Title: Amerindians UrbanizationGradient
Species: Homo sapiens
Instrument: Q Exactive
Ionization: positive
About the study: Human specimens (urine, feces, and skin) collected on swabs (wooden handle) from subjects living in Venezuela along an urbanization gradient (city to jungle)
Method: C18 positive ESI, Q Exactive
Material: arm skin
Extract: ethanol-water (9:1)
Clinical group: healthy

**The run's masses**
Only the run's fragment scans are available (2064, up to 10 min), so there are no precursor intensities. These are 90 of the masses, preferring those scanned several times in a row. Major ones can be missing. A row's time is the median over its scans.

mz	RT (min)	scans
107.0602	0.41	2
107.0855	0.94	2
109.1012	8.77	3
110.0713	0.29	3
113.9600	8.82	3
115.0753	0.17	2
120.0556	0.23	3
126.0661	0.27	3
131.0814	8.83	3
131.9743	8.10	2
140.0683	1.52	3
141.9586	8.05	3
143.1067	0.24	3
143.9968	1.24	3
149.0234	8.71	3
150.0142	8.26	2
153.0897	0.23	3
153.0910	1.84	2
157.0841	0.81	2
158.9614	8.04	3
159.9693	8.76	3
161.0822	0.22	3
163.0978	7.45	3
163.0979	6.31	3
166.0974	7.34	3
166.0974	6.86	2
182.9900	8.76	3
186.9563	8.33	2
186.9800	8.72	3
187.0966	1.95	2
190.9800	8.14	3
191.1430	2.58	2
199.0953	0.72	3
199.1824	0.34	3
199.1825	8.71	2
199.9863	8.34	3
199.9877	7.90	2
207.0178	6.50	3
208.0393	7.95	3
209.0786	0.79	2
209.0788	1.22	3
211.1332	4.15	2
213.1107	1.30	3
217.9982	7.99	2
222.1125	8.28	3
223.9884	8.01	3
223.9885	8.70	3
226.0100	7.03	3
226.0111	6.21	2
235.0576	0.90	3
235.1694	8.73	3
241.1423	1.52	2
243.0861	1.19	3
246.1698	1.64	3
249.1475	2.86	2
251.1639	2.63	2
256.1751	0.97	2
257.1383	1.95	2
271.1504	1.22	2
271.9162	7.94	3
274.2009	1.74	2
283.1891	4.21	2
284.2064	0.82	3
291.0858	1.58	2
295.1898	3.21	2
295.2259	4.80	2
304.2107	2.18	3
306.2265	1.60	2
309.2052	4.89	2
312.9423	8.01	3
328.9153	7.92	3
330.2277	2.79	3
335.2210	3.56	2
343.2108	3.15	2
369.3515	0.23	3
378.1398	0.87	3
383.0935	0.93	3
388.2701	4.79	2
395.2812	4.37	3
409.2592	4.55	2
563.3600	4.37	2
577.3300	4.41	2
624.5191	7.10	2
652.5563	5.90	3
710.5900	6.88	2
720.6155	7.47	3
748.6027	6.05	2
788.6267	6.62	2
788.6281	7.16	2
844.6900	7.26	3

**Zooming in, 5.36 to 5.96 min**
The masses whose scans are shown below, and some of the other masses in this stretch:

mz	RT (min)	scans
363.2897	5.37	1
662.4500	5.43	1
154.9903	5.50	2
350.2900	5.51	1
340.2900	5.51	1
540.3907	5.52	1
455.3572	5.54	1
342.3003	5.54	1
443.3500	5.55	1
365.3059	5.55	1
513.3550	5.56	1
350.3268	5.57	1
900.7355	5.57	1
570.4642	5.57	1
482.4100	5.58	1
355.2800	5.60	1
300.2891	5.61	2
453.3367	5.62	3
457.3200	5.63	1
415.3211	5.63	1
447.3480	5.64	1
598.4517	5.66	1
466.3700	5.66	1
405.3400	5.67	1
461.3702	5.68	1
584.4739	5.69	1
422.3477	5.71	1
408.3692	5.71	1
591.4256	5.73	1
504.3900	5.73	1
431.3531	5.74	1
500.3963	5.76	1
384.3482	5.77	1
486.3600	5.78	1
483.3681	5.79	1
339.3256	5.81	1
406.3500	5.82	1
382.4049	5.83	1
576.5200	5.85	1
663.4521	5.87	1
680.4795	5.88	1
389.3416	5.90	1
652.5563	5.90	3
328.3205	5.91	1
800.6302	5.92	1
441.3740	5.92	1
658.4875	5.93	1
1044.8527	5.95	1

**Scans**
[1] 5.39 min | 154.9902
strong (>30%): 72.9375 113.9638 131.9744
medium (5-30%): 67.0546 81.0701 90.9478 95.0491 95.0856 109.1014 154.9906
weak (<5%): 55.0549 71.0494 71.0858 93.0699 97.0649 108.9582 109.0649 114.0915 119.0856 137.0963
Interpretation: Reads as inorganic or metal-containing ion.

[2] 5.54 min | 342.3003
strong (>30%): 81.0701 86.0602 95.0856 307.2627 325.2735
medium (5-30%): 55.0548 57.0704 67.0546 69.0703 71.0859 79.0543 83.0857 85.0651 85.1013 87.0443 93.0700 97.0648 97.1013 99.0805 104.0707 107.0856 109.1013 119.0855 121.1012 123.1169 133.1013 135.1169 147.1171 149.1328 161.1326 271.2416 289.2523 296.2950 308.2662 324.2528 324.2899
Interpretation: Composition C20H40NO3+; not identified further.
Assigned peaks: m/z 55.0548 C4H7+; m/z 57.0704 C4H9+; m/z 67.0546 C5H7+; m/z 69.0703 C5H9+; m/z 71.0859 C5H11+; m/z 79.0543 C6H7+; m/z 81.0701 C6H9+; m/z 83.0857 C6H11+; m/z 85.0651 C5H9O+; m/z 85.1013 C6H13+; m/z 87.0443 C4H7O2+; m/z 93.0700 C7H9+; m/z 95.0856 C7H11+; m/z 97.0648 C6H9O+; m/z 97.1013 C7H13+; m/z 99.0805 C6H11O+; m/z 107.0856 C8H11+; m/z 109.1013 C8H13+; m/z 119.0855 C9H11+; m/z 123.1169 C9H15+; m/z 135.1169 C10H15+; m/z 147.1171 C11H15+; m/z 149.1328 C11H17+; m/z 161.1326 C12H17+; m/z 271.2416 C20H31+; m/z 289.2523 C20H33O+ (2 H2O + NH3 lost); m/z 296.2950 C19H38NO+ (CH2O2 lost); m/z 307.2627 C20H35O2+ (H2O + NH3 lost); m/z 324.2899 C20H38NO2+ (H2O lost); m/z 325.2735 C20H37O3+ (NH3 lost)

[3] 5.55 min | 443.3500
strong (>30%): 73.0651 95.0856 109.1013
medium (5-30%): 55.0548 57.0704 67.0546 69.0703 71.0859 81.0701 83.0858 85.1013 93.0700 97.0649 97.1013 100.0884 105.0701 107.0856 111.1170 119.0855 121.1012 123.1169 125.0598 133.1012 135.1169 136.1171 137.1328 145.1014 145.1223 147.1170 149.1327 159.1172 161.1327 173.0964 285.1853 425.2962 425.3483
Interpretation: Ion C29H47O3+, likely [M+H]+ of C29H46O3; structure open.
Assigned peaks: m/z 55.0548 C4H7+; m/z 57.0704 C4H9+; m/z 67.0546 C5H7+; m/z 69.0703 C5H9+; m/z 71.0859 C5H11+; m/z 73.0651 C4H9O+; m/z 81.0701 C6H9+; m/z 83.0858 C6H11+; m/z 85.1013 C6H13+; m/z 93.0700 C7H9+; m/z 95.0856 C7H11+; m/z 97.0649 C6H9O+; m/z 97.1013 C7H13+; m/z 105.0701 C8H9+; m/z 107.0856 C8H11+; m/z 109.1013 C8H13+; m/z 111.1170 C8H15+; m/z 119.0855 C9H11+; m/z 123.1169 C9H15+; m/z 125.0598 C7H9O2+; m/z 135.1169 C10H15+; m/z 137.1328 C10H17+; m/z 145.1014 C11H13+; m/z 145.1223 C8H17O2+; m/z 147.1170 C11H15+; m/z 149.1327 C11H17+; m/z 159.1172 C12H15+; m/z 161.1327 C12H17+; m/z 173.0964 C12H13O+; m/z 285.1853 C19H25O2+ (C10H22O lost)

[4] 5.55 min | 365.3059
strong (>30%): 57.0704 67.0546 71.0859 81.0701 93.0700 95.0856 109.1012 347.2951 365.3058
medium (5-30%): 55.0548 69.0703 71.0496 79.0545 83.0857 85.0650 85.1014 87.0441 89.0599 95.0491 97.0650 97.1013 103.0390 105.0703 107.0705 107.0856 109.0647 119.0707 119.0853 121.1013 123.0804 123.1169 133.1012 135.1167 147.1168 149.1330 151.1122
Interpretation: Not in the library, but it fragments like FA 18:2;O offset by +68.0626 = +C5H8. So [M+H]+ of C23H40O3. Treat the relationship as a lead only.
Assigned peaks: m/z 55.0548 C4H7+; m/z 57.0704 C4H9+; m/z 67.0546 C5H7+; m/z 69.0703 C5H9+; m/z 71.0496 C4H7O+; m/z 71.0859 C5H11+; m/z 79.0545 C6H7+; m/z 81.0701 C6H9+; m/z 83.0857 C6H11+; m/z 85.0650 C5H9O+; m/z 85.1014 C6H13+; m/z 93.0700 C7H9+; m/z 95.0856 C7H11+; m/z 97.0650 C6H9O+; m/z 97.1013 C7H13+; m/z 105.0703 C8H9+; m/z 107.0856 C8H11+; m/z 109.1012 C8H13+; m/z 119.0853 C9H11+; m/z 123.1169 C9H15+; m/z 135.1167 C10H15+; m/z 147.1168 C11H15+; m/z 149.1330 C11H17+; m/z 151.1122 C10H15O+; m/z 347.2951 C23H39O2+ (H2O lost); m/z 365.3058 precursor

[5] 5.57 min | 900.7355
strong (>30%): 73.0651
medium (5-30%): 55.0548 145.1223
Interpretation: Small ions: 73.0651 C4H9O+, 55.0548 C4H7+.

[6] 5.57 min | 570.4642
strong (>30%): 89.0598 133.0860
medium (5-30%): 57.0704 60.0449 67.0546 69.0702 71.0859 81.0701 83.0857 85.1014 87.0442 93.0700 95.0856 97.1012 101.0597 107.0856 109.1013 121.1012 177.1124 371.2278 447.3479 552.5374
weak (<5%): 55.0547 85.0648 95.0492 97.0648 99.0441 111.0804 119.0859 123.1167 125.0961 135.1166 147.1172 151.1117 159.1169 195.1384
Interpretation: Small ions: 109.1013 C8H13+, 107.0856 C8H11+, 97.1012 C7H13+, 95.0856 C7H11+, 93.0700 C7H9+, 89.0598 C4H9O2+, 87.0442 C4H7O2+, 85.1014 C6H13+, 83.0857 C6H11+, 81.0701 C6H9+, 71.0859 C5H11+, 69.0702 C5H9+, 67.0546 C5H7+, 60.0449 C2H6NO+, 57.0704 C4H9+.

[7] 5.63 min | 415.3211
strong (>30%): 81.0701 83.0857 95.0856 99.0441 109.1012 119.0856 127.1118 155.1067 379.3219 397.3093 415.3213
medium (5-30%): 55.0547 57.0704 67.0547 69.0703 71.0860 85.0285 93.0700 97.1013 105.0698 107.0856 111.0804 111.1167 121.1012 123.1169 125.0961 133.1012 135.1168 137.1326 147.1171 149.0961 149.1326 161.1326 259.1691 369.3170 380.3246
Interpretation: Best ion formula, uncertain: C27H43O3+.
Assigned peaks: m/z 55.0547 C4H7+; m/z 57.0704 C4H9+; m/z 67.0547 C5H7+; m/z 69.0703 C5H9+; m/z 71.0860 C5H11+; m/z 81.0701 C6H9+; m/z 83.0857 C6H11+; m/z 85.0285 C4H5O2+; m/z 93.0700 C7H9+; m/z 95.0856 C7H11+; m/z 97.1013 C7H13+; m/z 99.0441 C5H7O2+; m/z 105.0698 C8H9+; m/z 107.0856 C8H11+; m/z 109.1012 C8H13+; m/z 111.0804 C7H11O+; m/z 111.1167 C8H15+; m/z 119.0856 C9H11+; m/z 123.1169 C9H15+; m/z 127.1118 C8H15O+; m/z 135.1168 C10H15+; m/z 137.1326 C10H17+; m/z 147.1171 C11H15+; m/z 149.0961 C10H13O+; m/z 149.1326 C11H17+; m/z 155.1067 C9H15O2+; m/z 161.1326 C12H17+; m/z 259.1691 C17H23O2+ (C10H20O lost); m/z 369.3170 C26H41O+ (CH2O2 lost); m/z 397.3093 C27H41O2+ (H2O lost); m/z 415.3213 precursor

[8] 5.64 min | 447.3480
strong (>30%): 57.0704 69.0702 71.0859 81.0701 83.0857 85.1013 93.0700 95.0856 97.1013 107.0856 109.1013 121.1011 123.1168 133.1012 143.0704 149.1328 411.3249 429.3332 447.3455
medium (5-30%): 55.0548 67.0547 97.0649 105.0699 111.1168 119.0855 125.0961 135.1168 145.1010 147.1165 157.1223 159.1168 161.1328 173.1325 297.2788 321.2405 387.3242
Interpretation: Composition C28H47O4+; not identified further.
Assigned peaks: m/z 55.0548 C4H7+; m/z 57.0704 C4H9+; m/z 67.0547 C5H7+; m/z 69.0702 C5H9+; m/z 71.0859 C5H11+; m/z 81.0701 C6H9+; m/z 83.0857 C6H11+; m/z 85.1013 C6H13+; m/z 93.0700 C7H9+; m/z 95.0856 C7H11+; m/z 97.0649 C6H9O+; m/z 97.1013 C7H13+; m/z 105.0699 C8H9+; m/z 107.0856 C8H11+; m/z 109.1013 C8H13+; m/z 111.1168 C8H15+; m/z 119.0855 C9H11+; m/z 123.1168 C9H15+; m/z 135.1168 C10H15+; m/z 143.0704 C7H11O3+; m/z 145.1010 C11H13+; m/z 147.1165 C11H15+; m/z 149.1328 C11H17+; m/z 157.1223 C9H17O2+; m/z 159.1168 C12H15+; m/z 161.1328 C12H17+; m/z 173.1325 C13H17+; m/z 297.2788 C19H37O2+ (C9H10O2 lost); m/z 387.3242 C26H43O2+ (C2H4O2 lost); m/z 411.3249 C28H43O2+ (2 H2O lost); m/z 447.3455 precursor

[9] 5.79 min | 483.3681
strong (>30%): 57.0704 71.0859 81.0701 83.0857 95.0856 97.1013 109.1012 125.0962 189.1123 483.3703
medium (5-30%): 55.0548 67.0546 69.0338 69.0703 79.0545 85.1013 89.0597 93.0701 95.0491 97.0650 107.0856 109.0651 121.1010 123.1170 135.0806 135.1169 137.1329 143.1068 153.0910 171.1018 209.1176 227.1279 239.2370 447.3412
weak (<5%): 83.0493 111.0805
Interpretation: Composition C28H51O6+; not identified further. May be an in-source fragment.
Assigned peaks: m/z 55.0548 C4H7+; m/z 57.0704 C4H9+; m/z 67.0546 C5H7+; m/z 69.0338 C4H5O+; m/z 69.0703 C5H9+; m/z 71.0859 C5H11+; m/z 79.0545 C6H7+; m/z 81.0701 C6H9+; m/z 83.0493 C5H7O+; m/z 83.0857 C6H11+; m/z 85.1013 C6H13+; m/z 93.0701 C7H9+; m/z 95.0491 C6H7O+; m/z 95.0856 C7H11+; m/z 97.0650 C6H9O+; m/z 97.1013 C7H13+; m/z 107.0856 C8H11+; m/z 109.0651 C7H9O+; m/z 109.1012 C8H13+; m/z 111.0805 C7H11O+; m/z 123.1170 C9H15+; m/z 135.0806 C9H11O+; m/z 135.1169 C10H15+; m/z 137.1329 C10H17+; m/z 143.1068 C8H15O2+; m/z 153.0910 C9H13O2+; m/z 171.1018 C9H15O3+; m/z 189.1123 C9H17O4+; m/z 209.1176 C12H17O3+; m/z 227.1279 C12H19O4+; m/z 239.2370 C16H31O+; m/z 483.3703 precursor

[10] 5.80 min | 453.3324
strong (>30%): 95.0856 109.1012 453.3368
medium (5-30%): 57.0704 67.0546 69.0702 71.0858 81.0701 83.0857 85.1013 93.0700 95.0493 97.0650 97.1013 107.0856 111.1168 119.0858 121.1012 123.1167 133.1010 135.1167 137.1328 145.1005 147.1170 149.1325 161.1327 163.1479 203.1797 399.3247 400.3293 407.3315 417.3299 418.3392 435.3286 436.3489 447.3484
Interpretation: Best ion formula, uncertain: C28H46NaO3+. This ion alone may not settle the call.
Assigned peaks: m/z 57.0704 C4H9+; m/z 67.0546 C5H7+; m/z 69.0702 C5H9+; m/z 71.0858 C5H11+; m/z 81.0701 C6H9+; m/z 83.0857 C6H11+; m/z 85.1013 C6H13+; m/z 93.0700 C7H9+; m/z 95.0493 C6H7O+; m/z 95.0856 C7H11+; m/z 97.0650 C6H9O+; m/z 97.1013 C7H13+; m/z 107.0856 C8H11+; m/z 109.1012 C8H13+; m/z 111.1168 C8H15+; m/z 119.0858 C9H11+; m/z 123.1167 C9H15+; m/z 135.1167 C10H15+; m/z 137.1328 C10H17+; m/z 145.1005 C11H13+; m/z 147.1170 C11H15+; m/z 149.1325 C11H17+; m/z 161.1327 C12H17+; m/z 163.1479 C12H19+; m/z 203.1797 C15H23+; m/z 453.3368 precursor

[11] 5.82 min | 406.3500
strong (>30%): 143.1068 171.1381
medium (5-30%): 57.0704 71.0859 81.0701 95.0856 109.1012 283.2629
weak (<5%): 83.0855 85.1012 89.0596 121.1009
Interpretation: Best ion formula, uncertain: C22H48NO5+. This scan alone may not settle the call.
Assigned peaks: m/z 57.0704 C4H9+; m/z 71.0859 C5H11+; m/z 81.0701 C6H9+; m/z 85.1012 C6H13+; m/z 95.0856 C7H11+; m/z 109.1012 C8H13+; m/z 143.1068 C8H15O2+; m/z 171.1381 C10H19O2+
Chance of each structure for C22H44O5 [M+NH4]+: 39% 2-[2-(2-decoxyethoxy)ethoxy]ethyl hexanoate, CCCCCCCCCCOCCOCCOCCOC(=O)CCCCC; 61% other

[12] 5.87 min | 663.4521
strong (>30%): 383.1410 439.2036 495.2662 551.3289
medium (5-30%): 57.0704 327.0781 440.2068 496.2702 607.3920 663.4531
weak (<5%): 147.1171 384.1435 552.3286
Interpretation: Level 4: C42H64O4P+.
Assigned peaks: m/z 57.0704 C4H9+; m/z 327.0781 C18H16O4P+; m/z 383.1410 C22H24O4P+; m/z 439.2036 C26H32O4P+; m/z 495.2662 C30H40O4P+ (C12H24 lost); m/z 551.3289 C34H48O4P+ (C8H16 lost); m/z 607.3920 C38H56O4P+ (C4H8 lost); m/z 663.4531 precursor

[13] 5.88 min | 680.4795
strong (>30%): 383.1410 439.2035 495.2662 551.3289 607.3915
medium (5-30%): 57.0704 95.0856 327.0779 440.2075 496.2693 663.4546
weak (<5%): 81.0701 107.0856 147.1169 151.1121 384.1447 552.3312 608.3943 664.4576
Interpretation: [M+NH4]+ of C42H63O4P, probably Tris(2,4-di-tert-butylphenyl)phosphate, CC(C)(C)c1ccc(OP(=O)(Oc2ccc(C(C)(C)C)cc2C(C)(C)C)Oc2ccc(C(C)(C)C)cc2C(C)(C)C)c(C(C)(C)C)c1. Likely class: Organic phosphoric acids and derivatives.
Assigned peaks: m/z 57.0704 C4H9+ (piece *C(C)(C)C); m/z 81.0701 C6H9+; m/z 95.0856 C7H11+; m/z 327.0779 C18H16O4P+; m/z 383.1410 C22H24O4P+; m/z 439.2035 C26H32O4P+; m/z 495.2662 C30H40O4P+ (C12H27N lost); m/z 551.3289 C34H48O4P+ (C8H19N lost); m/z 607.3915 C38H56O4P+ (C4H11N lost); m/z 663.4546 C42H64O4P+ (NH3 lost)
Chance of each structure for C42H63O4P [M+NH4]+: 84% Tris(2,4-di-tert-butylphenyl)phosphate, CC(C)(C)c1ccc(OP(=O)(Oc2ccc(C(C)(C)C)cc2C(C)(C)C)Oc2ccc(C(C)(C)C)cc2C(C)(C)C)c(C(C)(C)C)c1; 16% other

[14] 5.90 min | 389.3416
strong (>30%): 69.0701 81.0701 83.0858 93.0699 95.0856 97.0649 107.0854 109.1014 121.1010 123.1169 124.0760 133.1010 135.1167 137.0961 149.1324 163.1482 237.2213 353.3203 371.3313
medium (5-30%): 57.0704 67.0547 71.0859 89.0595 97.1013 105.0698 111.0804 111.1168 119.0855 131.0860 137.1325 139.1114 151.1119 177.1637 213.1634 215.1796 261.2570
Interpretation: Composition C26H45O2+; not identified further.
Assigned peaks: m/z 57.0704 C4H9+; m/z 67.0547 C5H7+; m/z 69.0701 C5H9+; m/z 71.0859 C5H11+; m/z 81.0701 C6H9+; m/z 83.0858 C6H11+; m/z 93.0699 C7H9+; m/z 95.0856 C7H11+; m/z 97.0649 C6H9O+; m/z 97.1013 C7H13+; m/z 105.0698 C8H9+; m/z 107.0854 C8H11+; m/z 109.1014 C8H13+; m/z 111.0804 C7H11O+; m/z 111.1168 C8H15+; m/z 119.0855 C9H11+; m/z 123.1169 C9H15+; m/z 131.0860 C10H11+; m/z 135.1167 C10H15+; m/z 137.0961 C9H13O+; m/z 137.1325 C10H17+; m/z 139.1114 C9H15O+; m/z 149.1324 C11H17+; m/z 151.1119 C10H15O+; m/z 163.1482 C12H19+; m/z 177.1637 C13H21+; m/z 213.1634 C16H21+; m/z 215.1796 C16H23+ (C10H22O2 lost); m/z 237.2213 C16H29O+ (C10H16O lost); m/z 261.2570 C19H33+ (C7H12O2 lost); m/z 353.3203 C26H41+ (2 H2O lost); m/z 371.3313 C26H43O+ (H2O lost)

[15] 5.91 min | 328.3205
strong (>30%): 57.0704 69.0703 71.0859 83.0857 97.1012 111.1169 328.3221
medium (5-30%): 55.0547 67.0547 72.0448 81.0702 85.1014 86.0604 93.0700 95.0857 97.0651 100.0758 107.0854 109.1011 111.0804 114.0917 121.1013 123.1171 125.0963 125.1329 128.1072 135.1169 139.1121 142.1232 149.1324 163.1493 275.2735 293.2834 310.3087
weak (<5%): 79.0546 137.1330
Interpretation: Composition C20H42NO2+; not identified further. Likely class: Fatty Acyls.
Assigned peaks: m/z 55.0547 C4H7+; m/z 57.0704 C4H9+; m/z 67.0547 C5H7+; m/z 69.0703 C5H9+; m/z 71.0859 C5H11+; m/z 72.0448 C3H6NO+; m/z 79.0546 C6H7+; m/z 81.0702 C6H9+; m/z 83.0857 C6H11+; m/z 85.1014 C6H13+; m/z 86.0604 C4H8NO+; m/z 93.0700 C7H9+; m/z 95.0857 C7H11+; m/z 97.0651 C6H9O+; m/z 97.1012 C7H13+; m/z 100.0758 C5H10NO+; m/z 107.0854 C8H11+; m/z 109.1011 C8H13+; m/z 111.0804 C7H11O+; m/z 111.1169 C8H15+; m/z 114.0917 C6H12NO+; m/z 123.1171 C9H15+; m/z 125.1329 C9H17+; m/z 128.1072 C7H14NO+; m/z 135.1169 C10H15+; m/z 137.1330 C10H17+; m/z 139.1121 C9H15O+; m/z 142.1232 C8H16NO+ (C12H26O lost); m/z 149.1324 C11H17+; m/z 275.2735 C20H35+ (2 H2O + NH3 lost); m/z 293.2834 C20H37O+ (H2O + NH3 lost); m/z 328.3221 precursor

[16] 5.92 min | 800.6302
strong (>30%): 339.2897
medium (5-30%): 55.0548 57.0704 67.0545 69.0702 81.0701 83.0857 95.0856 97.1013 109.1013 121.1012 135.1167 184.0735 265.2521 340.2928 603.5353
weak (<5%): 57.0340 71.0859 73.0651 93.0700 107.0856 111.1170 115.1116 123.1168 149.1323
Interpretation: Small ions: 135.1167 C10H15+, 109.1013 C8H13+, 97.1013 C7H13+, 95.0856 C7H11+, 83.0857 C6H11+, 81.0701 C6H9+, 69.0702 C5H9+, 67.0545 C5H7+, 57.0704 C4H9+, 55.0548 C4H7+.

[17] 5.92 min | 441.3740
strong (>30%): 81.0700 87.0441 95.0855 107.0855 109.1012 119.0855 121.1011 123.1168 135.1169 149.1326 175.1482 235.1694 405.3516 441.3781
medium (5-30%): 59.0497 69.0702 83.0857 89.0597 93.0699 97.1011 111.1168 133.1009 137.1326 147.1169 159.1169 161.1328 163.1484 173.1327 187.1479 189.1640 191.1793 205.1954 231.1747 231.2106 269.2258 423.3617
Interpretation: Ion C30H49O2+, likely [M+H]+ of C30H48O2; structure open. Likely class: Prenol lipids.
Assigned peaks: m/z 59.0497 C3H7O+; m/z 69.0702 C5H9+; m/z 81.0700 C6H9+; m/z 83.0857 C6H11+; m/z 87.0441 C4H7O2+; m/z 93.0699 C7H9+; m/z 95.0855 C7H11+; m/z 97.1011 C7H13+; m/z 107.0855 C8H11+; m/z 109.1012 C8H13+; m/z 111.1168 C8H15+; m/z 119.0855 C9H11+; m/z 123.1168 C9H15+; m/z 135.1169 C10H15+; m/z 137.1326 C10H17+; m/z 147.1169 C11H15+; m/z 149.1326 C11H17+; m/z 159.1169 C12H15+; m/z 161.1328 C12H17+; m/z 163.1484 C12H19+; m/z 173.1327 C13H17+; m/z 175.1482 C13H19+; m/z 187.1479 C14H19+; m/z 189.1640 C14H21+; m/z 191.1793 C14H23+; m/z 205.1954 C15H25+; m/z 231.1747 C16H23O+; m/z 231.2106 C17H27+; m/z 235.1694 C15H23O2+; m/z 269.2258 C20H29+ (C10H20O2 lost); m/z 405.3516 C30H45+ (2 H2O lost); m/z 423.3617 C30H47O+ (H2O lost); m/z 441.3781 precursor

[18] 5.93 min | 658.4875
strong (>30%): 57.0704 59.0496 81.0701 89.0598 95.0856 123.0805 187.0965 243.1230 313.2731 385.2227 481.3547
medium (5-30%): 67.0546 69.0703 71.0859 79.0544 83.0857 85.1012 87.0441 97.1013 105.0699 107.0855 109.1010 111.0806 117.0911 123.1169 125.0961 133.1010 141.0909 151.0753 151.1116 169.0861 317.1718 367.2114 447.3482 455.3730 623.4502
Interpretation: Ion C36H68NO9+, likely [M+NH4]+ of C36H64O9; structure open.
Assigned peaks: m/z 57.0704 C4H9+; m/z 59.0496 C3H7O+; m/z 67.0546 C5H7+; m/z 69.0703 C5H9+; m/z 71.0859 C5H11+; m/z 79.0544 C6H7+; m/z 81.0701 C6H9+; m/z 83.0857 C6H11+; m/z 85.1012 C6H13+; m/z 87.0441 C4H7O2+; m/z 95.0856 C7H11+; m/z 97.1013 C7H13+; m/z 105.0699 C8H9+; m/z 107.0855 C8H11+; m/z 109.1010 C8H13+; m/z 111.0806 C7H11O+; m/z 117.0911 C6H13O2+; m/z 123.1169 C9H15+; m/z 141.0909 C8H13O2+; m/z 151.0753 C9H11O2+; m/z 151.1116 C10H15O+; m/z 169.0861 C9H13O3+; m/z 187.0965 C9H15O4+; m/z 243.1230 C12H19O5+; m/z 313.2731 C19H37O3+; m/z 385.2227 C20H33O7+; m/z 455.3730 C27H51O5+; m/z 481.3547 C28H49O6+ (C8H19NO3 lost); m/z 623.4502 C36H63O8+ (H2O + NH3 lost)

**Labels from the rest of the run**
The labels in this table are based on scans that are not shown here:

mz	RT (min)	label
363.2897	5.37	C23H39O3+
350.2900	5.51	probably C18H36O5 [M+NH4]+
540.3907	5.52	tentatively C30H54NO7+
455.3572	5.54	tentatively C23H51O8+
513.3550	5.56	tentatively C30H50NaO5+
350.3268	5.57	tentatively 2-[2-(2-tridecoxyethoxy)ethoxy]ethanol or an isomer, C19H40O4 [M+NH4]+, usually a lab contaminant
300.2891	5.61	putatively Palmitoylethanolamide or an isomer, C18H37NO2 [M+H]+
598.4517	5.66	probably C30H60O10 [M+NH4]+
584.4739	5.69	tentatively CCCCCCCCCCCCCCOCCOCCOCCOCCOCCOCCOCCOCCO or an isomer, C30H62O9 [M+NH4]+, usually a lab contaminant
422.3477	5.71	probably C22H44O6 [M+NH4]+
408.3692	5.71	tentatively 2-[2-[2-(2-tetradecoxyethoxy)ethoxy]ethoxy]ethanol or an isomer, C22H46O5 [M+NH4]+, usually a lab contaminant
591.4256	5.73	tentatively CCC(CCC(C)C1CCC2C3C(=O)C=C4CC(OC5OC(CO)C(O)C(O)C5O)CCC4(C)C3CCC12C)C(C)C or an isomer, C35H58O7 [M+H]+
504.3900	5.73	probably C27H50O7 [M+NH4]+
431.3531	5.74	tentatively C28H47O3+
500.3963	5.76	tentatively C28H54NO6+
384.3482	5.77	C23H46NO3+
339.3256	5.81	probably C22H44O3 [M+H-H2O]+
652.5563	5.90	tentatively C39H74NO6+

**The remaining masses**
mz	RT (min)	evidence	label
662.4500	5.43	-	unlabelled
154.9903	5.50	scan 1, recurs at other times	probably an inorganic or metal-containing ion (perhaps background, or a peak's tail)
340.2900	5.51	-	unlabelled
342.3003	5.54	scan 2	C20H40NO3+
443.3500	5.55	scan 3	probably C29H46O3 [M+H]+
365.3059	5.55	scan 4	probably C23H40O3 [M+H]+
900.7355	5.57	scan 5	unlabelled
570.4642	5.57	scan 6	unlabelled
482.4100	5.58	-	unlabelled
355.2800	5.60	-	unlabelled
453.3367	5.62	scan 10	tentatively C28H46NaO3+
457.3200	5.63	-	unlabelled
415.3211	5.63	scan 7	tentatively C27H43O3+
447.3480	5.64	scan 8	C28H47O4+
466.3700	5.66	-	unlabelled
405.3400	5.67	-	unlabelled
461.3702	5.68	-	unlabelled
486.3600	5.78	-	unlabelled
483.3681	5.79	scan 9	probably C28H51O6+
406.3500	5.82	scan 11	tentatively C22H48NO5+
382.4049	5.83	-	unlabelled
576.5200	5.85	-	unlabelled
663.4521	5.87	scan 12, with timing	probably [M+H]+ of the molecule that gives 680.4795 (likely Tris(2,4-di-tert-butylphenyl)phosphate), usually a lab contaminant
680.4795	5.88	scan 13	likely Tris(2,4-di-tert-butylphenyl)phosphate, C42H63O4P [M+NH4]+, usually a lab contaminant
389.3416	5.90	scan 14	C26H45O2+
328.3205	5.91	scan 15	C20H42NO2+
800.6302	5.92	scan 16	unlabelled
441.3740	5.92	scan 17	probably C30H48O2 [M+H]+
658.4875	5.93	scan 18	probably C36H64O9 [M+NH4]+
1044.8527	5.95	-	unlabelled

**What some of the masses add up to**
- At 5.88 min, 2 masses probably come from one molecule, likely Tris(2,4-di-tert-butylphenyl)phosphate (C42H63O4P), usually a lab contaminant: 680.4795 [M+NH4]+ and 663.4521 [M+H]+.